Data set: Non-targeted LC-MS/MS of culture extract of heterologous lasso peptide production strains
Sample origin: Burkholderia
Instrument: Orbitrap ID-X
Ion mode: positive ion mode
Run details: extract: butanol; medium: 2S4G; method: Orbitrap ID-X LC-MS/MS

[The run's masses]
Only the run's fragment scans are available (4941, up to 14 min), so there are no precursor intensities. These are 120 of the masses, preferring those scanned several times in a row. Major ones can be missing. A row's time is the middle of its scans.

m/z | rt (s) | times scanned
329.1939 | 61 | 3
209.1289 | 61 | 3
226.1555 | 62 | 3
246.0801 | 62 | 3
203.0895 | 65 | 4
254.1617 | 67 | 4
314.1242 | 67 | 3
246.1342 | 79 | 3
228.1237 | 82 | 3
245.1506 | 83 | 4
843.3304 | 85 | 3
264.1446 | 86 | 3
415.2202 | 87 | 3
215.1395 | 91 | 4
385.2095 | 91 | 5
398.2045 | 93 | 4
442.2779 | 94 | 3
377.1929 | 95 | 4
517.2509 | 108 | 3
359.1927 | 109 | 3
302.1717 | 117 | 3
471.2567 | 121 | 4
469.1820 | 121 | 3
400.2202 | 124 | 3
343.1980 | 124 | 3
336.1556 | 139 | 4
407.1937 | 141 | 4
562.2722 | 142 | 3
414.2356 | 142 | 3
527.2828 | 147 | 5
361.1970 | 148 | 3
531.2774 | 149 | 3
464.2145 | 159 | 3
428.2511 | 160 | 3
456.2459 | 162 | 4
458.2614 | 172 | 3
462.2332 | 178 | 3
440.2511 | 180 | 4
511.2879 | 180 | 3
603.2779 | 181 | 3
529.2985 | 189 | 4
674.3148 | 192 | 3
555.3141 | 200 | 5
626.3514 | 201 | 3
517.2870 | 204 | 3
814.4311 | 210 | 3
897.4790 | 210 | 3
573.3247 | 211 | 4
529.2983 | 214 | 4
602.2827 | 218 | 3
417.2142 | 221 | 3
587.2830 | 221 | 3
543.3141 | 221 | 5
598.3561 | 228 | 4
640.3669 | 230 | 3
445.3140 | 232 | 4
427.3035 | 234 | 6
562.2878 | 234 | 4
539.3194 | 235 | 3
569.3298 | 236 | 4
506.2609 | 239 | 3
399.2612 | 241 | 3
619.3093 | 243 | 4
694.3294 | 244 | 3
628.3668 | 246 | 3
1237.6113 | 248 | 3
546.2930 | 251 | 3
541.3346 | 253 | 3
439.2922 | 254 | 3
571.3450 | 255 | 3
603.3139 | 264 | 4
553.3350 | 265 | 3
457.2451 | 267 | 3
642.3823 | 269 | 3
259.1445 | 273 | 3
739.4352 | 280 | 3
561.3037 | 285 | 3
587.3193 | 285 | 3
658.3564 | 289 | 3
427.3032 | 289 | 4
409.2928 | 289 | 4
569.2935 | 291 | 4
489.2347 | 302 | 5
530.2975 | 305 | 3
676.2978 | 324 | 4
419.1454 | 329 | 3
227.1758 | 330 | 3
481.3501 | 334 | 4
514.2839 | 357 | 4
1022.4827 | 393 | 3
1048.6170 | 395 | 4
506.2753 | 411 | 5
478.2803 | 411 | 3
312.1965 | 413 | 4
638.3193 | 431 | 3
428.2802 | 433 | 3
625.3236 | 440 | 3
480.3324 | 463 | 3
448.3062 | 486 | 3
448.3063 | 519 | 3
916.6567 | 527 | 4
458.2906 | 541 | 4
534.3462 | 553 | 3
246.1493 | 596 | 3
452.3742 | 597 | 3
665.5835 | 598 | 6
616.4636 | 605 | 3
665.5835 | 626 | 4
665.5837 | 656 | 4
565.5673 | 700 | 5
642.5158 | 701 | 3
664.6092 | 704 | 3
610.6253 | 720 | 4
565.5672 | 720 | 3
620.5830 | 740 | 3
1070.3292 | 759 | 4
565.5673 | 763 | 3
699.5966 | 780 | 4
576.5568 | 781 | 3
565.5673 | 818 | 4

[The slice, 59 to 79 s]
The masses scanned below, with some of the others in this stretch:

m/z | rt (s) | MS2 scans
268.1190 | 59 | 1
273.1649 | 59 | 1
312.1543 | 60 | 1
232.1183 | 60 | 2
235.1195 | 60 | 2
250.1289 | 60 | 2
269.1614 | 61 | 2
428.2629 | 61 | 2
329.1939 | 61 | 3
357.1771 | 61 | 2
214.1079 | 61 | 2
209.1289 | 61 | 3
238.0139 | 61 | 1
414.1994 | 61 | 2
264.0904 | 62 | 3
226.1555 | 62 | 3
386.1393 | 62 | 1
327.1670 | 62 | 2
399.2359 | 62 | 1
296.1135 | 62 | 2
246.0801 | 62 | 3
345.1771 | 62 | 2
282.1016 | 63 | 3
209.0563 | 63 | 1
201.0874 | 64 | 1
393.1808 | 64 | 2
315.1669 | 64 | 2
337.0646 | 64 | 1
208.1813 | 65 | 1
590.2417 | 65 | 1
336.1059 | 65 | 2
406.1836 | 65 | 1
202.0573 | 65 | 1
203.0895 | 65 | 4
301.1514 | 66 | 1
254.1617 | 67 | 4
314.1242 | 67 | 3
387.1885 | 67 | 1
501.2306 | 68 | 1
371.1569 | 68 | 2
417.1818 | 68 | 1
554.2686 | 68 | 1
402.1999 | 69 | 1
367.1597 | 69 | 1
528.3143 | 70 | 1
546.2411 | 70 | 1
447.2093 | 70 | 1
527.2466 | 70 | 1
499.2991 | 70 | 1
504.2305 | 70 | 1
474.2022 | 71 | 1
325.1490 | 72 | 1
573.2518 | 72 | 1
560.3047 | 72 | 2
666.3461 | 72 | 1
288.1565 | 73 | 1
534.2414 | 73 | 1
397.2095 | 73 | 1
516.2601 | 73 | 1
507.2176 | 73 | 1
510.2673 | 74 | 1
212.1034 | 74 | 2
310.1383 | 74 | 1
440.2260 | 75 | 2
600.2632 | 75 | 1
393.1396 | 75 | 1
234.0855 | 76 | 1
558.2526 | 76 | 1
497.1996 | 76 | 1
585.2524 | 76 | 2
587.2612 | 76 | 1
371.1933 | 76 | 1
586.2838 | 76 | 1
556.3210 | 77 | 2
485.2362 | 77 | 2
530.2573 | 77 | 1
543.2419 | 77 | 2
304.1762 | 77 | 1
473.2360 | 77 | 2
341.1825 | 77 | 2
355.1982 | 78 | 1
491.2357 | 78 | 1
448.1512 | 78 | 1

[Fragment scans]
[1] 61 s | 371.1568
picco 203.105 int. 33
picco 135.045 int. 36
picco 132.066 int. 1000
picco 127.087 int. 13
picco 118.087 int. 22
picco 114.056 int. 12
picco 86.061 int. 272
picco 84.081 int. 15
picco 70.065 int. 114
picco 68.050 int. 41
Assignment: Ion formula probably C15H23N4O7+. Another ion of the same compound would help confirm this.
Assigned peaks:
- 68.050: C4H6N+
- 70.065: C4H8N+
- 86.061: C4H8NO+
- 132.066: C5H10NO3+

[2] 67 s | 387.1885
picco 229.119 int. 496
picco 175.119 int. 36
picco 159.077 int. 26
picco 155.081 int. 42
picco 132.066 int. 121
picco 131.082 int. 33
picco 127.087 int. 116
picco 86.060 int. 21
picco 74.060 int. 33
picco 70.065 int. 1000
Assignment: Ion formula probably C16H27N4O7+.
Assigned peaks:
- 70.065: C4H8N+
- 127.087: C6H11N2O+
- 132.066: C5H10NO3+
- 155.081: C7H11N2O2+
- 229.119: C10H17N2O4+ (loss of C6H10N2O3)

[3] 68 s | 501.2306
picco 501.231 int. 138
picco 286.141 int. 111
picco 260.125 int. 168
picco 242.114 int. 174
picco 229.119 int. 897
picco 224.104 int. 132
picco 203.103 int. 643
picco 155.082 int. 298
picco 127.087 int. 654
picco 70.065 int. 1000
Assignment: Low-mass fragments fit 155.082 C7H11N2O2+, 127.087 C6H11N2O+, 70.065 C4H8N+. Commonly read as 70.065 (proline immonium), though other structures fit.

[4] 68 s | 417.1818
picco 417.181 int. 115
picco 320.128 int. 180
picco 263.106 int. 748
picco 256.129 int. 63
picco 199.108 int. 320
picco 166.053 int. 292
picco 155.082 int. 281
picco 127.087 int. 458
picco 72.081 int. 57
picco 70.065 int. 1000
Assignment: Low-mass fragments fit 155.082 C7H11N2O2+, 127.087 C6H11N2O+, 72.081 C4H10N+, 70.065 C4H8N+. Commonly read as 70.065 (proline immonium), though other structures fit.

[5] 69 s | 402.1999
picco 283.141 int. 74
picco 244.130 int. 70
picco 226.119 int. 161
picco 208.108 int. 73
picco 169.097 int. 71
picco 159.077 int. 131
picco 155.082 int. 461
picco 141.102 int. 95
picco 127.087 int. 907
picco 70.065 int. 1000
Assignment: C16H28N5O7+; most likely C16H27N5O7 as [M+H]+. No structure assigned. Likely class: Polypeptides.
Assigned peaks:
- 70.065: C4H8N+
- 127.087: C6H11N2O+
- 141.102: C7H13N2O+
- 155.082: C7H11N2O2+
- 159.077: C6H11N2O3+
- 169.097: C8H13N2O2+
- 208.108: C10H14N3O2+ (loss of C6H14N2O5)
- 226.119: C10H16N3O3+ (loss of C6H12N2O4)
- 244.130: C10H18N3O4+ (loss of C6H10N2O3)
- 283.141: C12H19N4O4+ (loss of C4H9NO3)
Possible structures for C16H27N5O7 [M+H]+ (probability):
- CC(NC(=O)C1CCCN1C(=O)CN)C(=O)NCC(=O)NC(C(=O)O)C(C)O (in silico) 15%
- not listed 85%

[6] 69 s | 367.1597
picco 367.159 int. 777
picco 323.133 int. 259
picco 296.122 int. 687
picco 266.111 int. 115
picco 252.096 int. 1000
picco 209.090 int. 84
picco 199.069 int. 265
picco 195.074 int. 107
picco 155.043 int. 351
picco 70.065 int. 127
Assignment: C14H24N4NaO6+; most likely C14H24N4O6 as [M+Na]+. No structure assigned. Likely class: Polypeptides.
Assigned peaks:
- 70.065: C4H8N+
- 155.043: C4H8N2NaO3+
- 195.074: C7H12N2NaO3+ (loss of C7H12N2O3)
- 199.069: C6H12N2NaO4+ (loss of C8H12N2O2)
- 209.090: C8H14N2NaO3+ (loss of C6H10N2O3)
- 252.096: C9H15N3NaO4+ (loss of C5H9NO2)
- 266.111: C10H17N3NaO4+ (loss of C4H7NO2)
- 296.122: C11H19N3NaO5+ (loss of C3H5NO)
- 323.133: C12H20N4NaO5+ (loss of C2H4O)
- 367.159: C14H24N4NaO6+ (precursor)
Possible structures for C14H24N4O6 [M+Na]+ (probability):
- CC(NC(=O)C1CCCN1C(=O)C(NC(=O)CN)C(C)O)C(=O)O (in silico) 8%
- CC(NC(=O)C1CCCN1C(=O)CNC(=O)C(N)C(C)O)C(=O)O (in silico) 5%
- not listed 87%

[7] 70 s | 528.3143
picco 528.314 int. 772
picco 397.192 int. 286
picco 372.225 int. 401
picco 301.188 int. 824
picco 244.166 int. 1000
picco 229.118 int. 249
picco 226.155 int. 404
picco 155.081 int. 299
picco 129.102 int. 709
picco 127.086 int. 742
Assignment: C23H42N7O7+; most likely C23H41N7O7 as [M+H]+. No structure assigned. Likely class: Polypeptides.
Assigned peaks:
- 127.086: C6H11N2O+
- 129.102: C6H13N2O+
- 155.081: C7H11N2O2+
- 226.155: C11H20N3O2+
- 229.118: C10H17N2O4+
- 244.166: C11H22N3O3+
- 301.188: C13H25N4O4+
- 372.225: C16H30N5O5+ (loss of C7H12N2O2)
- 528.314: C23H42N7O7+ (precursor)

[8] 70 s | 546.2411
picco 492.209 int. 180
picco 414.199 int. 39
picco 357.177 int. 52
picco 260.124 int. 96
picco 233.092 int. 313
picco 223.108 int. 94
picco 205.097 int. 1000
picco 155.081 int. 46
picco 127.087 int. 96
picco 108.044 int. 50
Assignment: Neutral losses: 3 H2O to 492.209. Low-mass fragments fit 127.087 C6H11N2O+, 108.044 C6H6NO+. Tentative formulas, best first: C22H36N5O11+, score 0.34.

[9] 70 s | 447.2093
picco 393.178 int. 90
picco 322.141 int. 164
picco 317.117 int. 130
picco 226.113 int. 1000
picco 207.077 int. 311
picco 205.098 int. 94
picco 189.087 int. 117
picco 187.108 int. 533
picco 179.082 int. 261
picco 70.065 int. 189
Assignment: Low-mass fragments fit 70.065 C4H8N+. Commonly read as 70.065 (proline immonium), though other structures fit.

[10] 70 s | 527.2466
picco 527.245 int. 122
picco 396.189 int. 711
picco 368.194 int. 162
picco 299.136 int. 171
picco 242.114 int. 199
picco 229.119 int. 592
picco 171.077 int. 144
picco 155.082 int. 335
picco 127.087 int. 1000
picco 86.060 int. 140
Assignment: C22H35N6O9+; most likely C22H34N6O9 as [M+H]+. No structure assigned. Likely class: Polypeptides.
Assigned peaks:
- 86.060: C4H8NO+
- 127.087: C6H11N2O+
- 155.082: C7H11N2O2+
- 171.077: C7H11N2O3+
- 229.119: C10H17N2O4+
- 242.114: C10H16N3O4+
- 299.136: C12H19N4O5+
- 368.194: C16H26N5O5+ (loss of C6H9NO4)
- 396.189: C17H26N5O6+ (loss of C5H9NO3)
- 527.245: C22H35N6O9+ (precursor)
Possible structures for C22H34N6O9 [M+H]+ (probability):
- NCC(=O)N1CCCC1C(=O)NC(CO)C(=O)NCC(=O)N1CCCC1C(=O)N1CC(O)CC1C(=O)O (in silico) 11%
- not listed 89%

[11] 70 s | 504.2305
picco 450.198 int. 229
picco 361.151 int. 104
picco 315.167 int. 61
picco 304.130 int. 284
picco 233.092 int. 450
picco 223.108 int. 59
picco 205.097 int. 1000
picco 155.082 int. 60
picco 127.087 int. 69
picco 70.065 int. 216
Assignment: Neutral losses: 3 H2O to 450.198. Low-mass fragments fit 155.082 C7H11N2O2+, 127.087 C6H11N2O+, 70.065 C4H8N+. Commonly read as 70.065 (proline immonium), though other structures fit.

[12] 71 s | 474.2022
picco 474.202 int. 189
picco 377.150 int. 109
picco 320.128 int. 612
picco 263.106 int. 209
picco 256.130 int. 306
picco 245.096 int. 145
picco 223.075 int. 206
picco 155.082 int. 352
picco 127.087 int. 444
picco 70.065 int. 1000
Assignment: Low-mass fragments fit 155.082 C7H11N2O2+, 127.087 C6H11N2O+, 70.065 C4H8N+. Commonly read as 70.065 (proline immonium), though other structures fit. Tentative formulas, best first: C19H32N5O7S+, score 0.31; C27H28N3O5+, score 0.27.

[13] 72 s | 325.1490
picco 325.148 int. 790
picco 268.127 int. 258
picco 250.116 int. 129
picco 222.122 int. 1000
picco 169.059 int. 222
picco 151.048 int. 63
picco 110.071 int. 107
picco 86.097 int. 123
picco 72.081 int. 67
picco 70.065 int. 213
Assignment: C12H22N4NaO5+; most likely C12H22N4O5 as [M+Na]+. No structure assigned. Likely class: Polypeptides.
Assigned peaks:
- 70.065: C4H8N+
- 72.081: C4H10N+
- 86.097: C5H12N+
- 110.071: C5H8N3+
- 151.048: C5H8N2NaO2+ (loss of C7H14N2O3)
- 169.059: C5H10N2NaO3+ (loss of C7H12N2O2)
- 222.122: C9H17N3NaO2+ (loss of C3H5NO3)
- 250.116: C10H17N3NaO3+ (loss of C2H5NO2)
- 268.127: C10H19N3NaO4+ (loss of C2H3NO)
- 325.148: C12H22N4NaO5+ (precursor)

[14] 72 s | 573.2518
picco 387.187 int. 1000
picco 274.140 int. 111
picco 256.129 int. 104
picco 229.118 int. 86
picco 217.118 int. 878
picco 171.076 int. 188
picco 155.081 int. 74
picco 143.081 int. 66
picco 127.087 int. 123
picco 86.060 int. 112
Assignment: C23H37N6O11+; most likely C23H36N6O11 as [M+H]+. No structure assigned. Likely class: Carboxylic acids and derivatives.
Assigned peaks:
- 86.060: C4H8NO+
- 127.087: C6H11N2O+
- 143.081: C6H11N2O2+
- 155.081: C7H11N2O2+
- 171.076: C7H11N2O3+
- 217.118: C9H17N2O4+
- 229.118: C10H17N2O4+
- 256.129: C11H18N3O4+
- 274.140: C11H20N3O5+
Possible structures for C23H36N6O11 [M+H]+ (probability):
- CC(O)C(NC(=O)C1CCCN1C(=O)CNC(=O)C1CC(O)CN1C(=O)C(CCC(=O)O)NC(=O)CN)C(=O)O (in silico) 17%
- not listed 83%

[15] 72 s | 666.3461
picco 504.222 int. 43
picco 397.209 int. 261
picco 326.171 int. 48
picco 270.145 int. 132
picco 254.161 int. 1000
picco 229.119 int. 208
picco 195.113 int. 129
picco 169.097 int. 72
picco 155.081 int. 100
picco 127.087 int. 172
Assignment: Low-mass fragments fit 169.097 C8H13N2O2+, 155.081 C7H11N2O2+, 127.087 C6H11N2O+.

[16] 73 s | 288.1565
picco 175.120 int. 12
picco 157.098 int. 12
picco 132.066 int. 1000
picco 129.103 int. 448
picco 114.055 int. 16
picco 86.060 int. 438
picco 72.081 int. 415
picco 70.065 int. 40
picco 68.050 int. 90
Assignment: C12H22N3O5+; most likely C12H21N3O5 as [M+H]+. No structure assigned. Likely class: Carboxylic acids and derivatives.
Assigned peaks:
- 68.050: C4H6N+
- 70.065: C4H8N+
- 72.081: C4H10N+
- 86.060: C4H8NO+
- 129.103: C6H13N2O+ (loss of C6H9NO4)
- 132.066: C5H10NO3+ (loss of C7H12N2O2)
Possible structures for C12H21N3O5 [M+H]+ (probability):
- CC(C)C(NC(=O)CN)C(=O)N1CC(O)CC1C(=O)O 14%
- not listed 86%

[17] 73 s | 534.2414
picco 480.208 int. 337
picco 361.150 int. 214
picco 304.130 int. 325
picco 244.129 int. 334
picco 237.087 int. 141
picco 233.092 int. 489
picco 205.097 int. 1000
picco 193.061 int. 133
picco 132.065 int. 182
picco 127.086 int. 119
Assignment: Low-mass fragments fit 132.065 C5H10NO3+, 127.086 C6H11N2O+.

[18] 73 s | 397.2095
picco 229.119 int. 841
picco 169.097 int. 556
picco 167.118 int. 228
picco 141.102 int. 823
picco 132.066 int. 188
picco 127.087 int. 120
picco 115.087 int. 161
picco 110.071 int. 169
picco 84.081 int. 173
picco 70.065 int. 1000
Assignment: Low-mass fragments fit 169.097 C8H13N2O2+, 167.118 C9H15N2O+, 141.102 C7H13N2O+, 132.066 C5H10NO3+, 127.087 C6H11N2O+, 115.087 C5H11N2O+, 110.071 C5H8N3+, 84.081 C5H10N+, 70.065 C4H8N+. Commonly read as 110.071 (histidine immonium), 84.081 (lysine or pipecolate immonium), 70.065 (proline immonium), though other structures fit.

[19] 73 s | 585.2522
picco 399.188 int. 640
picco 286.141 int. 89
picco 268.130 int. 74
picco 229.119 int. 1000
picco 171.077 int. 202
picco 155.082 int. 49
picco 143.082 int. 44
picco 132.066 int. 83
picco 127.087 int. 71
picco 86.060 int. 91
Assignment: C24H37N6O11+; most likely C24H36N6O11 as [M+H]+. No structure assigned.
Assigned peaks:
- 86.060: C4H8NO+
- 127.087: C6H11N2O+
- 132.066: C5H10NO3+
- 143.082: C6H11N2O2+
- 155.082: C7H11N2O2+
- 171.077: C7H11N2O3+
- 229.119: C10H17N2O4+
- 268.130: C12H18N3O4+
- 286.141: C12H20N3O5+
- 399.188: C17H27N4O7+ (loss of C7H10N2O4)
Possible structures for C24H36N6O11 [M+H]+ (probability):
- NCC(=O)NC(CCC(=O)O)C(=O)N1CC(O)CC1C(=O)NCC(=O)N1CCCC1C(=O)N1CC(O)CC1C(=O)O (in silico) 13%
- not listed 87%

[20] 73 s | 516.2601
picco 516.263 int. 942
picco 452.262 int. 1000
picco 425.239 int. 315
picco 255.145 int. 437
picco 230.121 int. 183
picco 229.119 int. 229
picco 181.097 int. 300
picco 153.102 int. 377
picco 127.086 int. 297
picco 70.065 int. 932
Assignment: Low-mass fragments fit 153.102 C8H13N2O+, 127.086 C6H11N2O+, 70.065 C4H8N+. Commonly read as 70.065 (proline immonium), though other structures fit.

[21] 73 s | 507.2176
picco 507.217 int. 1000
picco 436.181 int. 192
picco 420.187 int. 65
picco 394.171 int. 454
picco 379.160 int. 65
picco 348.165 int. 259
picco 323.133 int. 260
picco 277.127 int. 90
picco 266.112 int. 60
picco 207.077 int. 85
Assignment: C20H32N6NaO8+; most likely C20H32N6O8 as [M+Na]+. No structure assigned. Another ion of the same compound would help confirm this.
Assigned peaks:
- 207.077: C10H11N2O3+
- 323.133: C12H20N4NaO5+ (loss of C8H12N2O3)
- 394.171: C15H25N5NaO6+ (loss of C5H7NO2)
- 507.217: C20H32N6NaO8+ (precursor)

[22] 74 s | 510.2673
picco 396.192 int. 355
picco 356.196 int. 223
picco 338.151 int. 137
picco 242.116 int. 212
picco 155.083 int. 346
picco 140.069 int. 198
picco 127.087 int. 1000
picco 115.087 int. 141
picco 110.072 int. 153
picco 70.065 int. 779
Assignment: C22H36N7O7+; most likely C22H35N7O7 as [M+H]+. No structure assigned.
Assigned peaks:
- 70.065: C4H8N+
- 110.072: C5H8N3+
- 115.087: C5H11N2O+
- 127.087: C6H11N2O+
- 242.116: C11H12N7+
- 396.192: C20H24N6O3+•

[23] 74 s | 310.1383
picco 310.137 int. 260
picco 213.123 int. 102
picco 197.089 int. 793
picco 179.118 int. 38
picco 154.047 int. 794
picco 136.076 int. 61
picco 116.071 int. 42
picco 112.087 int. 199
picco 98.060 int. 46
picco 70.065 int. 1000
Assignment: Appears at about the same time as scan 16, and together they fit one molecule, C12H21N3O5, as [M+H]+ there and [M+Na]+ here. So this ion is probably C12H21N3NaO5+.
Assigned peaks:
- 70.065: C4H8N+
- 98.060: C5H8NO+
- 112.087: C5H10N3+ (loss of C7H11NaO5)
- 116.071: C5H10NO2+ (loss of C7H11N2NaO3)
- 136.076: C8H10NO+ (loss of C4H11N2NaO4)
- 154.047: C5H9NNaO3+ (loss of C7H12N2O2)
- 197.089: C7H14N2NaO3+ (loss of C5H7NO2)
- 213.123: C10H17N2O3+ (loss of C2H4NNaO2)
- 310.137: C12H21N3NaO5+ (precursor)

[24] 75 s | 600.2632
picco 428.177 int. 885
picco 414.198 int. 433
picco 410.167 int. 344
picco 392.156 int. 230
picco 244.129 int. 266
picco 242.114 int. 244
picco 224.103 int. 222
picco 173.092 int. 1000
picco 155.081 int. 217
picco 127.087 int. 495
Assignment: Low-mass fragments fit 173.092 C7H13N2O3+, 155.081 C7H11N2O2+, 127.087 C6H11N2O+. Tentative formulas, best first: C23H42N3O15+, score 0.26.

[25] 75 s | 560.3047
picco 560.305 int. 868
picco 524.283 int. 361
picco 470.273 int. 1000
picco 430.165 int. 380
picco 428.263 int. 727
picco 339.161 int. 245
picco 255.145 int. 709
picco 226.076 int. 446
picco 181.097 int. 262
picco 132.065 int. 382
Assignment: Neutral losses: 2 H2O to 524.283, C5H8O4 to 428.263. Low-mass fragments fit 132.065 C5H10NO3+.

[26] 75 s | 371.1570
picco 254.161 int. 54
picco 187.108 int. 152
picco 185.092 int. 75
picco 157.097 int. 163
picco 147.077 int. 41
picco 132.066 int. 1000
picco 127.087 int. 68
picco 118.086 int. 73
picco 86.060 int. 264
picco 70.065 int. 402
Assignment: Low-mass fragments fit 157.097 C7H13N2O2+, 132.066 C5H10NO3+, 127.087 C6H11N2O+, 118.086 C5H12NO2+, 86.060 C4H8NO+, 70.065 C4H8N+. Commonly read as 70.065 (proline immonium), though other structures fit. Tentative formulas, best first: C15H23N4O7+, score 0.25.

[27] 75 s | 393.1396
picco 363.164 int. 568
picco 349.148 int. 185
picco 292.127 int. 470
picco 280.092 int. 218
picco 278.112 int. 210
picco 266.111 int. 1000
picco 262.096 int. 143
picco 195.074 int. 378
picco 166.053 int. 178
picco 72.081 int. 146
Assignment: Low-mass fragments fit 72.081 C4H10N+.

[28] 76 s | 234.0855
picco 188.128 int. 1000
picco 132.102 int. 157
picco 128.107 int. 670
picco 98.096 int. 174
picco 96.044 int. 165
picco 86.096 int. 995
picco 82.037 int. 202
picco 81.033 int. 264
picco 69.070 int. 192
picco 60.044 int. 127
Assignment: Ion formula probably C9H13N3NaO3+. Another ion of the same compound would help confirm this.

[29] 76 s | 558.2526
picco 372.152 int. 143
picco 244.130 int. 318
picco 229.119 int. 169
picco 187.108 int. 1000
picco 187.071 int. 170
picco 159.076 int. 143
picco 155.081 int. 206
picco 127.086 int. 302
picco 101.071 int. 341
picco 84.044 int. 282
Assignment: Low-mass fragments fit 159.076 C6H11N2O3+, 155.081 C7H11N2O2+, 127.086 C6H11N2O+, 101.071 C4H9N2O+, 84.044 C4H6NO+. Commonly read as 84.044 (glutamate or glutamine fragment), though other structures fit.

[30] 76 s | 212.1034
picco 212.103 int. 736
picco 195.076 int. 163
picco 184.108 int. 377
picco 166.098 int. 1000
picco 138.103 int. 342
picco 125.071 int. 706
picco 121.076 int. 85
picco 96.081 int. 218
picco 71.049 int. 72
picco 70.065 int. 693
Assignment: Ion formula C9H14N3O3+; adduct and structure open. Likely class: Carboxylic acids and derivatives.
Assigned peaks:
- 70.065: C4H8N+ (loss of C5H6N2O3)
- 71.049: C4H7O+ (loss of C5H7N3O2)
- 96.081: C6H10N+ (loss of C3H4N2O3)
- 121.076: C7H9N2+ (loss of C2H5NO3)
- 125.071: C6H9N2O+ (loss of C3H5NO2)
- 138.103: C7H12N3+ (loss of C2H2O3)
- 166.098: C8H12N3O+ (loss of CH2O2)
- 184.108: C8H14N3O2+ (loss of CO)
- 195.076: C9H11N2O3+ (loss of NH3)
- 212.103: C9H14N3O3+ (precursor)

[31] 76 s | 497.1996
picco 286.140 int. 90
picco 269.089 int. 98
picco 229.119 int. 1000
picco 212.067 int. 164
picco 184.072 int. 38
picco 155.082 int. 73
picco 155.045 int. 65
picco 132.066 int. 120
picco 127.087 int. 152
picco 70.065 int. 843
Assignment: Low-mass fragments fit 155.082 C7H11N2O2+, 155.045 C6H7N2O3+, 132.066 C5H10NO3+, 127.087 C6H11N2O+, 70.065 C4H8N+. Commonly read as 70.065 (proline immonium), though other structures fit. Tentative formulas, best first: C20H29N6O9+, score 0.21.

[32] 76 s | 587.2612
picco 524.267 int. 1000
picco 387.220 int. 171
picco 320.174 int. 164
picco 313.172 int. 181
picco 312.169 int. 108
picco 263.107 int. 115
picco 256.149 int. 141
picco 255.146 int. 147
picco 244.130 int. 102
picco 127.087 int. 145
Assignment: Low-mass fragments fit 127.087 C6H11N2O+.

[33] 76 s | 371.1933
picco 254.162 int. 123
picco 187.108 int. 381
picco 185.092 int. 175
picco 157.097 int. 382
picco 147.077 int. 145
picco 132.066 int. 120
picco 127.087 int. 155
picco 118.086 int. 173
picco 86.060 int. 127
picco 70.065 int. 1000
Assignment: C16H27N4O6+; most likely C16H26N4O6 as [M+H]+. No structure assigned. Likely class: Polypeptides.
Assigned peaks:
- 70.065: C4H8N+
- 86.060: C4H8NO+
- 118.086: C5H12NO2+
- 127.087: C6H11N2O+
- 132.066: C5H10NO3+
- 147.077: C5H11N2O3+
- 157.097: C7H13N2O2+
- 185.092: C8H13N2O3+ (loss of C8H14N2O3)
- 187.108: C8H15N2O3+ (loss of C8H12N2O3)

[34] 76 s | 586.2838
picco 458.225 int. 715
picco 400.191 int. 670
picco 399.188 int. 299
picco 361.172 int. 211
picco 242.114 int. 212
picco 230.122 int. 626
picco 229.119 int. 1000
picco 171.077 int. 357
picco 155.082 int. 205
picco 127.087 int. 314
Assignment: Ion formula probably C24H40N7O10+. A better scan would help confirm this.
Assigned peaks:
- 127.087: C6H11N2O+
- 155.082: C7H11N2O2+
- 171.077: C7H11N2O3+
- 229.119: C10H17N2O4+
- 242.114: C10H16N3O4+
- 361.172: C14H25N4O7+
- 399.188: C17H27N4O7+ (loss of C7H13N3O3)
- 458.225: C19H32N5O8+ (loss of C5H8N2O2)

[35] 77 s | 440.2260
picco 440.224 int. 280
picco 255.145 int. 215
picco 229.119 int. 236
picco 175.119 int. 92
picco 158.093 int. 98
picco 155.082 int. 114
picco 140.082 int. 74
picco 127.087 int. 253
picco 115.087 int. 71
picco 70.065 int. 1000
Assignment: C18H30N7O6+; most likely C18H29N7O6 as [M+H]+. No structure assigned. Likely class: Polypeptides.
Assigned peaks:
- 70.065: C4H8N+
- 115.087: C5H11N2O+
- 127.087: C6H11N2O+
- 140.082: C6H10N3O+
- 155.082: C7H11N2O2+
- 158.093: C6H12N3O2+
- 175.119: C6H15N4O2+
- 229.119: C10H17N2O4+
- 255.145: C11H19N4O3+ (loss of C7H11N3O3)
- 440.224: C18H30N7O6+ (precursor)
Possible structures for C18H29N7O6 [M+H]+ (probability):
- N=C(N)NCCCC(NC(=O)C1CCCN1C(=O)CNC(=O)C1CCC(=O)N1)C(=O)O (in silico) 16%
- not listed 84%

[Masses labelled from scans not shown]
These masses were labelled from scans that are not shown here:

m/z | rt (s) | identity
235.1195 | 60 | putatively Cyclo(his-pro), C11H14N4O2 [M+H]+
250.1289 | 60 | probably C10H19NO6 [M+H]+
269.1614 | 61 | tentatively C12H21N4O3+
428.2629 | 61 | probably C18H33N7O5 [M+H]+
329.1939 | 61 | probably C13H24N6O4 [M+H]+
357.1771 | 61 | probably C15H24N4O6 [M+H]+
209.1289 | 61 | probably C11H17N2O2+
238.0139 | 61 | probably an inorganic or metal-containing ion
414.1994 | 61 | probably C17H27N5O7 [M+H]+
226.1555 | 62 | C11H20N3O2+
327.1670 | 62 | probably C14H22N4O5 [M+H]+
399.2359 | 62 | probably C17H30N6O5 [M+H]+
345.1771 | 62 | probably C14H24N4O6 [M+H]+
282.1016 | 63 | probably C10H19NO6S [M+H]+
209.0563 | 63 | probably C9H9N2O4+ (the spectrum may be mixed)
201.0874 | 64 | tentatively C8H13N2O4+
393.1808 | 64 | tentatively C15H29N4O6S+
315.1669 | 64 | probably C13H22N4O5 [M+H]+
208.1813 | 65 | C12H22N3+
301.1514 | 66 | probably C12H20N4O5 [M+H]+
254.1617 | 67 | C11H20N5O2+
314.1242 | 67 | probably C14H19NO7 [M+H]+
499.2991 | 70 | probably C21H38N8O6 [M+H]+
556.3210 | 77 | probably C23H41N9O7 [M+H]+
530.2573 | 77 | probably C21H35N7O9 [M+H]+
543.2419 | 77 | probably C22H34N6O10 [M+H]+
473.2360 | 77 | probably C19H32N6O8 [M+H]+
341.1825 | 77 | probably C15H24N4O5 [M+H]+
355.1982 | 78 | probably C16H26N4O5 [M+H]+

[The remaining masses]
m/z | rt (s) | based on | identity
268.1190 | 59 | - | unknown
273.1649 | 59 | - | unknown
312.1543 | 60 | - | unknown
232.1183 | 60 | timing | probably [M+H-H2O]+ of the molecule that gives 250.1289 (C10H19NO6)
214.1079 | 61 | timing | probably [M+H-2H2O]+ of the molecule that gives 250.1289 (C10H19NO6)
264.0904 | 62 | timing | probably [M+H-H2O]+ of the molecule that gives 282.1016 (C10H19NO6S)
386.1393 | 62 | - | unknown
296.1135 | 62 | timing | probably [M+H-H2O]+ of the molecule that gives 314.1242 (C14H19NO7)
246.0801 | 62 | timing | probably [M+H-2H2O]+ of the molecule that gives 282.1016 (C10H19NO6S)
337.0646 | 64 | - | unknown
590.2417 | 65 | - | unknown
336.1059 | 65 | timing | probably [M+Na]+ of the molecule that gives 314.1242 (C14H19NO7)
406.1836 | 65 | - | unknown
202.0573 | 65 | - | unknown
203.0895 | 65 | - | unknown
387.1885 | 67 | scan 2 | tentatively C16H27N4O7+
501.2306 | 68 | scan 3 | unknown
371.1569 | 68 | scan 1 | tentatively C15H23N4O7+
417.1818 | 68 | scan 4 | unknown
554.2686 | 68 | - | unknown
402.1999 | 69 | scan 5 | probably C16H27N5O7 [M+H]+
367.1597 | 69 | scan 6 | probably C14H24N4O6 [M+Na]+
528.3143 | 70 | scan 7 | probably C23H41N7O7 [M+H]+
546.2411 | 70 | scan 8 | unknown
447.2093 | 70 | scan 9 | unknown
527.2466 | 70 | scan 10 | probably C22H34N6O9 [M+H]+
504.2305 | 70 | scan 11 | unknown
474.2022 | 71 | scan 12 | unknown
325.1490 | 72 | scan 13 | probably C12H22N4O5 [M+Na]+
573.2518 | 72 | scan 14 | probably C23H36N6O11 [M+H]+
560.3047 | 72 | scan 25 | unknown
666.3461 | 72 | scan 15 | unknown
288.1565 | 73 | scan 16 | probably C12H21N3O5 [M+H]+
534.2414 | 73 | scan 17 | unknown
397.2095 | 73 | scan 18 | unknown
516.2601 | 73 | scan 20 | unknown
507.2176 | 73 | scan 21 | probably C20H32N6O8 [M+Na]+
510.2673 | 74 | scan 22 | probably C22H35N7O7 [M+H]+
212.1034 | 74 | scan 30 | C9H14N3O3+
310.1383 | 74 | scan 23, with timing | probably [M+Na]+ of the molecule that gives 288.1565 (C12H21N3O5)
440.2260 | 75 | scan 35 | probably C18H29N7O6 [M+H]+
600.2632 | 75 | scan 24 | unknown
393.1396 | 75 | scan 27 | unknown
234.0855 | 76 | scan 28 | tentatively C9H13N3NaO3+
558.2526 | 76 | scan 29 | unknown
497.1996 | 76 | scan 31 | unknown
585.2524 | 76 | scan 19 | probably C24H36N6O11 [M+H]+
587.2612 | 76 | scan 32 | unknown
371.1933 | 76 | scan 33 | probably C16H26N4O6 [M+H]+
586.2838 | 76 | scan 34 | tentatively C24H40N7O10+
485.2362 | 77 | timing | probably [M+H]+ of the molecule that gives 507.2176 (C20H32N6O8)
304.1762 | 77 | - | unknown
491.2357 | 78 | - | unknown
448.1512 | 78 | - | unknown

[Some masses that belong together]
- At 60 s, 3 masses probably come from one molecule, C10H19NO6: 250.1289 [M+H]+, 232.1183 [M+H-H2O]+ and 214.1079 [M+H-2H2O]+.
- At 63 s, 3 masses probably come from one molecule, C10H19NO6S: 282.1016 [M+H]+, 264.0904 [M+H-H2O]+ and 246.0801 [M+H-2H2O]+.
- At 67 s, 3 masses probably come from one molecule, C14H19NO7: 314.1242 [M+H]+, 336.1059 [M+Na]+ and 296.1135 [M+H-H2O]+.
- At 73 s, 2 masses probably come from one molecule, C12H21N3O5: 288.1565 [M+H]+ and 310.1383 [M+Na]+.
- At 73 s, 2 masses probably come from one molecule, C20H32N6O8: 507.2176 [M+Na]+ and 485.2362 [M+H]+.